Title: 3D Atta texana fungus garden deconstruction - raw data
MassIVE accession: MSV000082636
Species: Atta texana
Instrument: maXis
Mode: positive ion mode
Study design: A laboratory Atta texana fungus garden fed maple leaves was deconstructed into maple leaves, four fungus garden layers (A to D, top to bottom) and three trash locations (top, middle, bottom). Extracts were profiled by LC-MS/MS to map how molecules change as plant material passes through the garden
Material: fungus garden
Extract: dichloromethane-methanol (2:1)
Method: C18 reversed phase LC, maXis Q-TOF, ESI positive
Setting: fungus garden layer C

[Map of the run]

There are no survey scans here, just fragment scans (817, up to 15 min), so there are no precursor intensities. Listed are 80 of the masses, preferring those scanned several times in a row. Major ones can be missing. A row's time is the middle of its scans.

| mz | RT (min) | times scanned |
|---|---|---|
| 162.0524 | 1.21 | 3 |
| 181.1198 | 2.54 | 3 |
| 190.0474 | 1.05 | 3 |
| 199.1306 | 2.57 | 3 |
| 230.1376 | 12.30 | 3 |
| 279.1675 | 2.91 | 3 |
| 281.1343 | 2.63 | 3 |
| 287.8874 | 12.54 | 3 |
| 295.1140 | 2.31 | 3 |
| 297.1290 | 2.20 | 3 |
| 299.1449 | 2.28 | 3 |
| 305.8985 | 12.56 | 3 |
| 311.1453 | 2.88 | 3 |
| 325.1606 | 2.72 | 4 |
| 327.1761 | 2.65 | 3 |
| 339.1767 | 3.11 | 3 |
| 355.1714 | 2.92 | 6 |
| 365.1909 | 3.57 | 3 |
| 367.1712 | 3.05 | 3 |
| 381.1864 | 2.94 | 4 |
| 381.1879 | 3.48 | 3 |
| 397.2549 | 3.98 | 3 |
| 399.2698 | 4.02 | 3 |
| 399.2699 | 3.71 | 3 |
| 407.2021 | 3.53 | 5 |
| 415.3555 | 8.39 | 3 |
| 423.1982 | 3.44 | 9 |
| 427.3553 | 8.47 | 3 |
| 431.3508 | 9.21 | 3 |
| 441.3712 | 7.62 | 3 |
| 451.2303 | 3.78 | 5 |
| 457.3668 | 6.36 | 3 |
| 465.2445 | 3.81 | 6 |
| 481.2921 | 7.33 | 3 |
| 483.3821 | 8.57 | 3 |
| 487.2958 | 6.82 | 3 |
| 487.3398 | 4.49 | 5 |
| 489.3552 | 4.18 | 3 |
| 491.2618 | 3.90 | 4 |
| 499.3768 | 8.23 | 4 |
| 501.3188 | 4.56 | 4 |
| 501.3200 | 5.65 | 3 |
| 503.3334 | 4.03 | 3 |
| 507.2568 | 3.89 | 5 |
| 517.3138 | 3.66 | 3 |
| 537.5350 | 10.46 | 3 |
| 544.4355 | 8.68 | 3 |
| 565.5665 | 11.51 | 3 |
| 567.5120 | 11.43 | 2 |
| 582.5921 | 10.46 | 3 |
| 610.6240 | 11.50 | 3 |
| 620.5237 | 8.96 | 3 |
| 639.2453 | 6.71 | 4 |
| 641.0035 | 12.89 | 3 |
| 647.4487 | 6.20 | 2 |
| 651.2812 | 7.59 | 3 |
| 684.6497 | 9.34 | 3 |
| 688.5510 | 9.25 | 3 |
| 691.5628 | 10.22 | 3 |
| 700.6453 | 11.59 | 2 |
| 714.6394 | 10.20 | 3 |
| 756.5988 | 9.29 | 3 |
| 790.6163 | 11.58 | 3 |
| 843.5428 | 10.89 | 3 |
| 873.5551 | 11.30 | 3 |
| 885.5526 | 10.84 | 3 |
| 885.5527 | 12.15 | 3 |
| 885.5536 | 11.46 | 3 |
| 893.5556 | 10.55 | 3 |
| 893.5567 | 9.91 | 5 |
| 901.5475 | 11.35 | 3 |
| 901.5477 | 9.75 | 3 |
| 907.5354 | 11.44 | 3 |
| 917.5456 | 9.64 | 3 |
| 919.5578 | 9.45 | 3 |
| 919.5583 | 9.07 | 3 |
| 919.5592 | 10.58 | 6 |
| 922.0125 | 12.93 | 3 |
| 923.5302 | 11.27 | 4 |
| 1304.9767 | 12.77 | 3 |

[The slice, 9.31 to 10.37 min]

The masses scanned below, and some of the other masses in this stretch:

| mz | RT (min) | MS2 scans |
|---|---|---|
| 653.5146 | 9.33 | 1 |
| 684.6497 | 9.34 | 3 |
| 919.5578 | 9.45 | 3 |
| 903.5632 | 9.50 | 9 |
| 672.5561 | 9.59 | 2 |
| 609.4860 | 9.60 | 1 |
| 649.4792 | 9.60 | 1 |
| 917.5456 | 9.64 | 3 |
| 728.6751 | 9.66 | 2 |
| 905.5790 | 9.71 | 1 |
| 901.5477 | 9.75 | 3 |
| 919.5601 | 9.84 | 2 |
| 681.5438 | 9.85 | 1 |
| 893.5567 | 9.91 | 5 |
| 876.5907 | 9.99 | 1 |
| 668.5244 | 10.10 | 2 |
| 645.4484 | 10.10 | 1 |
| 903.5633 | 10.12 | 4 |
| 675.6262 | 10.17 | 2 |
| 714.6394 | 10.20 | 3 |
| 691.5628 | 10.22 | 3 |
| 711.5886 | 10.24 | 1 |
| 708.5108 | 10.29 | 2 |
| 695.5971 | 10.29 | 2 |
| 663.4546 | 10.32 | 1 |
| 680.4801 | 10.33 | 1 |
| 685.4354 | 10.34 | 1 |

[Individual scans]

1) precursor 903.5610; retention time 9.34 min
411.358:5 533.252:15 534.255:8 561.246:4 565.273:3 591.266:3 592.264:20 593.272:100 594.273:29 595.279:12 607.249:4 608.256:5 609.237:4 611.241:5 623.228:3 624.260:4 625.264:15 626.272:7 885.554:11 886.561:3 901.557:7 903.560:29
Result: Tentative composition C55H75N4O7+.

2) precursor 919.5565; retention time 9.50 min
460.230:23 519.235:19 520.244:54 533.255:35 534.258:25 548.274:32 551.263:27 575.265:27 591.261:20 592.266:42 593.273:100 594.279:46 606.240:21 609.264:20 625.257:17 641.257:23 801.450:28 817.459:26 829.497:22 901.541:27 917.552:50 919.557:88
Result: C55H75N4O8+; most likely C55H74N4O8 as [M+H]+. No structure assigned. A better scan would help confirm this. (p = 0.72).
Peaks: 519.235 = C31H35O7+; 520.244 = C29H34N3O6+; 534.258 = C30H36N3O6+; 548.274 = C31H38N3O6+; 591.261 = C35H35N4O5+; 625.257 = C36H37N2O8+; 829.497 = C52H67N3O6+•

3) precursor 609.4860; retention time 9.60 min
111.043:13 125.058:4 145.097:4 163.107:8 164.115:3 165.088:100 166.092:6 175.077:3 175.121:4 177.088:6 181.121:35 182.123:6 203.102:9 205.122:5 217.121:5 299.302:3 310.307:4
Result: Tentative composition C40H65O4+. A better scan would help confirm this. Some main peaks are unassigned, so the spectrum may be mixed.

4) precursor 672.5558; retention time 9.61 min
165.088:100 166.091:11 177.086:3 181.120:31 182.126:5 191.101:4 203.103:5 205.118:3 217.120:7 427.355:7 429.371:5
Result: Tentative composition C42H74NO5+. A better scan would help confirm this. Some main peaks are unassigned, so the spectrum may be mixed.

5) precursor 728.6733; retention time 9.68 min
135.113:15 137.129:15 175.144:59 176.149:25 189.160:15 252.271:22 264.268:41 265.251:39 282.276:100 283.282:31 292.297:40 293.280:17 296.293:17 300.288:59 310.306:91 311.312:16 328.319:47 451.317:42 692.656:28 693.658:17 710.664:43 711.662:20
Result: Tentative composition C44H90NO6+. Some main peaks are unassigned, so the spectrum may be mixed.

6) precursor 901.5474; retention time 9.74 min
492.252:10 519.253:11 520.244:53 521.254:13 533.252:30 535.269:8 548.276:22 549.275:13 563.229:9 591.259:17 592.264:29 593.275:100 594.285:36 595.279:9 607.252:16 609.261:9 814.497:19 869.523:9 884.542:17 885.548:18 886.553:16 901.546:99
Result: Tentative composition C55H73N4O7+. A better scan would help confirm this. (p = 0.82).
Peaks: 492.252 = C33H34NO3+; 519.253 = C35H35O4+; 520.244 = C29H34N3O6+; 548.276 = C31H38N3O6+; 549.275 = C35H37N2O4+; 563.229 = C33H31N4O5+; 591.259 = C35H35N4O5+; 593.275 = C35H37N4O5+; 594.285 = C37H40NO6+; 607.252 = C35H35N4O6+; 609.261 = C36H37N2O7+; 869.523 = C54H69N4O6+ (CH4O lost); 884.542 = C55H72N4O6+•; 901.546 = C55H73N4O7+ precursor

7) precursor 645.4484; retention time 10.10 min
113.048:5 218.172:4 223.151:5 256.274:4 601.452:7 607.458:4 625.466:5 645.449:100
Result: Tentative composition C40H62NaO5+. Another ion of the same compound would help confirm this.

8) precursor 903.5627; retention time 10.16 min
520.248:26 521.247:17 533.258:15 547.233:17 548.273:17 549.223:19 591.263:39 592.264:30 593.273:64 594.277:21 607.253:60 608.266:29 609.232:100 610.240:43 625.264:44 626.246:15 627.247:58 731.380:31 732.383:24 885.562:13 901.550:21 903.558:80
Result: Tentative composition C55H75N4O7+. (p = 0.62).
Peaks: 520.248 = C34H34NO4+; 533.258 = C35H35NO4+•; 547.233 = C33H31N4O4+; 548.273 = C31H38N3O6+; 549.223 = C33H31N3O5+•; 591.263 = C37H37NO6+•; 593.273 = C35H37N4O5+; 607.253 = C35H35N4O6+; 608.266 = C37H38NO7+; 609.232 = C34H33N4O7+; 610.240 = C34H34N4O7+•; 625.264 = C35H37N4O7+; 731.380 = C44H51N4O6+ (C11H24O lost); 903.558 = C55H75N4O7+ precursor
Possible structures for C55H74N4O7 [M+H]+ (probability): 10% CCC1=C(C)C2=NC1=CC1=C(C)C3=C(O)C(O)(C(=O)OC)C(=C4NC(=CC5=NC(=C2)C(C(C)=O)=C5C)C(C)C4CCC(=O)OCC=C(C)CCCC(C)CCCC(C)CCCC(C)C)C3=N1; 5% C=Cc1c(C)c2cc3nc(c4c5nc(cc6[nH]c(cc1[nH]2)c(C)c6CC)C(C)=C5C(=O)OC4(O)C(=O)OC)C(CCC(=O)OCC=C(C)CCCC(C)CCCC(C)CCCC(C)C)C3C; 85% not listed

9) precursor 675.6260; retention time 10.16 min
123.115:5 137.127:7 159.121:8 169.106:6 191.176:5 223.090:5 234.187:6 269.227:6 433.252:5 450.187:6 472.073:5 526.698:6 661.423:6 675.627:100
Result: Tentative composition C42H84NaO4+. Another ion of the same compound would help confirm this.

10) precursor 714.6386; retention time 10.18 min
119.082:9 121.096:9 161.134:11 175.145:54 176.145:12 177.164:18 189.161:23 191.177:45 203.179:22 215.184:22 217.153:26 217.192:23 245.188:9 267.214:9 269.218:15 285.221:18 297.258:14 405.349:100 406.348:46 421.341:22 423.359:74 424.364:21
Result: The ion is C46H84NO4+. A better scan would help confirm this. Some main peaks are unassigned, so the spectrum may be mixed.

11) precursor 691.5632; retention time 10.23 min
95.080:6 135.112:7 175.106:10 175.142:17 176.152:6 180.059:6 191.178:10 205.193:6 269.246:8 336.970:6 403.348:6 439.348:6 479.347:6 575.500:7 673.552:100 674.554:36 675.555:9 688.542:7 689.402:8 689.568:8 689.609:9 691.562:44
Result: Tentative composition C46H75O4+. (p = 0.60).
Peaks: 269.246 = C17H33O2+; 575.500 = C37H67O4+ (C9H8 lost); 673.552 = C46H73O3+ (H2O lost); 691.562 = C46H75O4+ precursor

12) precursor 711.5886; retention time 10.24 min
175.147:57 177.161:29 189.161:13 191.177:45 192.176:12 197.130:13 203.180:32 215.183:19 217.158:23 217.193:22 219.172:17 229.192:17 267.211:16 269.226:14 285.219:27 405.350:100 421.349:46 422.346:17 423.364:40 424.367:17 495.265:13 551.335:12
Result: The ion is C46H79O5+. A better scan would help confirm this.

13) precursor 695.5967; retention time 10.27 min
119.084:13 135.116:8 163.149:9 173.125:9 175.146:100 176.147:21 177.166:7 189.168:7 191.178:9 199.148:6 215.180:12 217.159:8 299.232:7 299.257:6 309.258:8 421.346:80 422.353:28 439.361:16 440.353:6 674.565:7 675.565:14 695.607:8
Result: The ion is C46H79O4+.

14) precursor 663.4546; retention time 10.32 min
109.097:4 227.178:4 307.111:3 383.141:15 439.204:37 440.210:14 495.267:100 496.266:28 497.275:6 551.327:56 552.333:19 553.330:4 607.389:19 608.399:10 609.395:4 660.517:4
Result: [M+H]+, C42H63O4P, CC(C)(C)c1ccc(OP(=O)(Oc2ccc(C(C)(C)C)cc2C(C)(C)C)Oc2ccc(C(C)(C)C)cc2C(C)(C)C)c(C(C)(C)C)c1, Tris(2,4-di-tert-butylphenyl)phosphate [level 2]. Class: Organic acids and derivatives > Organic phosphoric acids and derivatives.
Peaks: 383.141 = C22H24O4P+; 439.204 = C26H32O4P+; 495.267 = C30H40O4P+ (C12H24 lost); 551.327 = C34H48O4P+ (C8H16 lost); 552.333 = C34H49O4P+•; 607.389 = C38H56O4P+ (C4H8 lost); 608.399 = C38H57O4P+•

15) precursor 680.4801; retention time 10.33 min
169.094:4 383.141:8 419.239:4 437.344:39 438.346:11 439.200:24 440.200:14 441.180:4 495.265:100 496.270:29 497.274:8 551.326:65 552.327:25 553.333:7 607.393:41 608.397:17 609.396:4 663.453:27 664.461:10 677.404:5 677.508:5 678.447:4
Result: Appears at about the same time as scan 14, and together they fit one molecule, C42H63O4P, as [M+H]+ there and [M+NH4]+ here. Tentatively Tris(2,4-di-tert-butylphenyl)phosphate, CC(C)(C)c1ccc(OP(=O)(Oc2ccc(C(C)(C)C)cc2C(C)(C)C)Oc2ccc(C(C)(C)C)cc2C(C)(C)C)c(C(C)(C)C)c1 (C42H63O4P, [M+NH4]+). (p = 0.64).
Peaks: 383.141 = C22H24O4P+; 440.200 = C25H31NO4P+; 495.265 = C30H40O4P+ (C12H27N lost); 551.326 = C34H48O4P+ (C8H19N lost); 607.393 = C38H56O4P+ (C4H11N lost); 663.453 = C42H64O4P+ (NH3 lost)
Possible structures for C42H63O4P [M+NH4]+ (probability): 64% Tris(2,4-di-tert-butylphenyl)phosphate, CC(C)(C)c1ccc(OP(=O)(Oc2ccc(C(C)(C)C)cc2C(C)(C)C)Oc2ccc(C(C)(C)C)cc2C(C)(C)C)c(C(C)(C)C)c1; 9% tris(3,5-ditert-butylphenyl) phosphate, CC(C)(C)c1cc(OP(=O)(Oc2cc(C(C)(C)C)cc(C(C)(C)C)c2)Oc2cc(C(C)(C)C)cc(C(C)(C)C)c2)cc(C(C)(C)C)c1; 4% tris(2,5-ditert-butylphenyl) phosphate, CC(C)(C)c1ccc(C(C)(C)C)c(OP(=O)(Oc2cc(C(C)(C)C)ccc2C(C)(C)C)Oc2cc(C(C)(C)C)ccc2C(C)(C)C)c1; 23% not listed

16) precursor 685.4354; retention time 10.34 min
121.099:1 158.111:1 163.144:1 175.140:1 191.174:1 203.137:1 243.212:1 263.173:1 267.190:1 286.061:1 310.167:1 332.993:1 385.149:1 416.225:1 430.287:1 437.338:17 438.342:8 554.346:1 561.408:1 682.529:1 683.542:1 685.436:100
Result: Elutes with scan 14, and together they fit one molecule, C42H63O4P, as [M+H]+ there and [M+Na]+ here. That would make the ion C42H63NaO4P+.

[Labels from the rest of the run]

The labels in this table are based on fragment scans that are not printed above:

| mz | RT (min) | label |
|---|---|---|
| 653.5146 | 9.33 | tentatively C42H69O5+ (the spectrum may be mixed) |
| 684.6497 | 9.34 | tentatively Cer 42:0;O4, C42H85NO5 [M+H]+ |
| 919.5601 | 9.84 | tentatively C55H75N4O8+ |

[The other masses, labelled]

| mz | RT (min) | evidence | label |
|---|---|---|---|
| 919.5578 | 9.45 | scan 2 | probably C55H74N4O8 [M+H]+ |
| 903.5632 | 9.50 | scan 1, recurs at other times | tentatively C55H75N4O7+ (perhaps background, or a peak's tail) |
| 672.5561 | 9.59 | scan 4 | tentatively C42H74NO5+ (the spectrum may be mixed) |
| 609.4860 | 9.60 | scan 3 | tentatively C40H65O4+ (the spectrum may be mixed) |
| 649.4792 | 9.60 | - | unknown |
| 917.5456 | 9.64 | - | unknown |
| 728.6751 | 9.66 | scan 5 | tentatively C44H90NO6+ (the spectrum may be mixed) |
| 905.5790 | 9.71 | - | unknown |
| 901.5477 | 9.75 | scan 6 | tentatively C55H73N4O7+ |
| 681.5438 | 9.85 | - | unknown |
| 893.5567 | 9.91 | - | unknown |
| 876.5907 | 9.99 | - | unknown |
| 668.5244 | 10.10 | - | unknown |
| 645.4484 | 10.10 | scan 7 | tentatively C40H62NaO5+ |
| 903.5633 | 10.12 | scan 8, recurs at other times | tentatively C55H75N4O7+ (perhaps background, or a peak's tail) |
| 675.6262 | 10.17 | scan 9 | tentatively C42H84NaO4+ |
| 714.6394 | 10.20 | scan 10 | probably C46H84NO4+ (the spectrum may be mixed) |
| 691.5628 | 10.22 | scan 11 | tentatively C46H75O4+ |
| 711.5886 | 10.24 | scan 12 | probably C46H79O5+ |
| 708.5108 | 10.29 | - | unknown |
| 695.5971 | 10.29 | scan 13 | probably C46H79O4+ |
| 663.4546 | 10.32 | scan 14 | putatively Tris(2,4-di-tert-butylphenyl)phosphate, C42H63O4P [M+H]+, usually a lab contaminant |
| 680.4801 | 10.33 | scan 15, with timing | probably [M+NH4]+ of the molecule that gives 663.4546 (putatively Tris(2,4-di-tert-butylphenyl)phosphate), usually a lab contaminant |
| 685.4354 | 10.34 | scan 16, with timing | probably [M+Na]+ of the molecule that gives 663.4546 (putatively Tris(2,4-di-tert-butylphenyl)phosphate), usually a lab contaminant |

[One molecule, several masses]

- At 10.32 min, 3 masses probably come from one molecule, putatively Tris(2,4-di-tert-butylphenyl)phosphate (C42H63O4P), usually a lab contaminant: 663.4546 [M+H]+, 685.4354 [M+Na]+ and 680.4801 [M+NH4]+.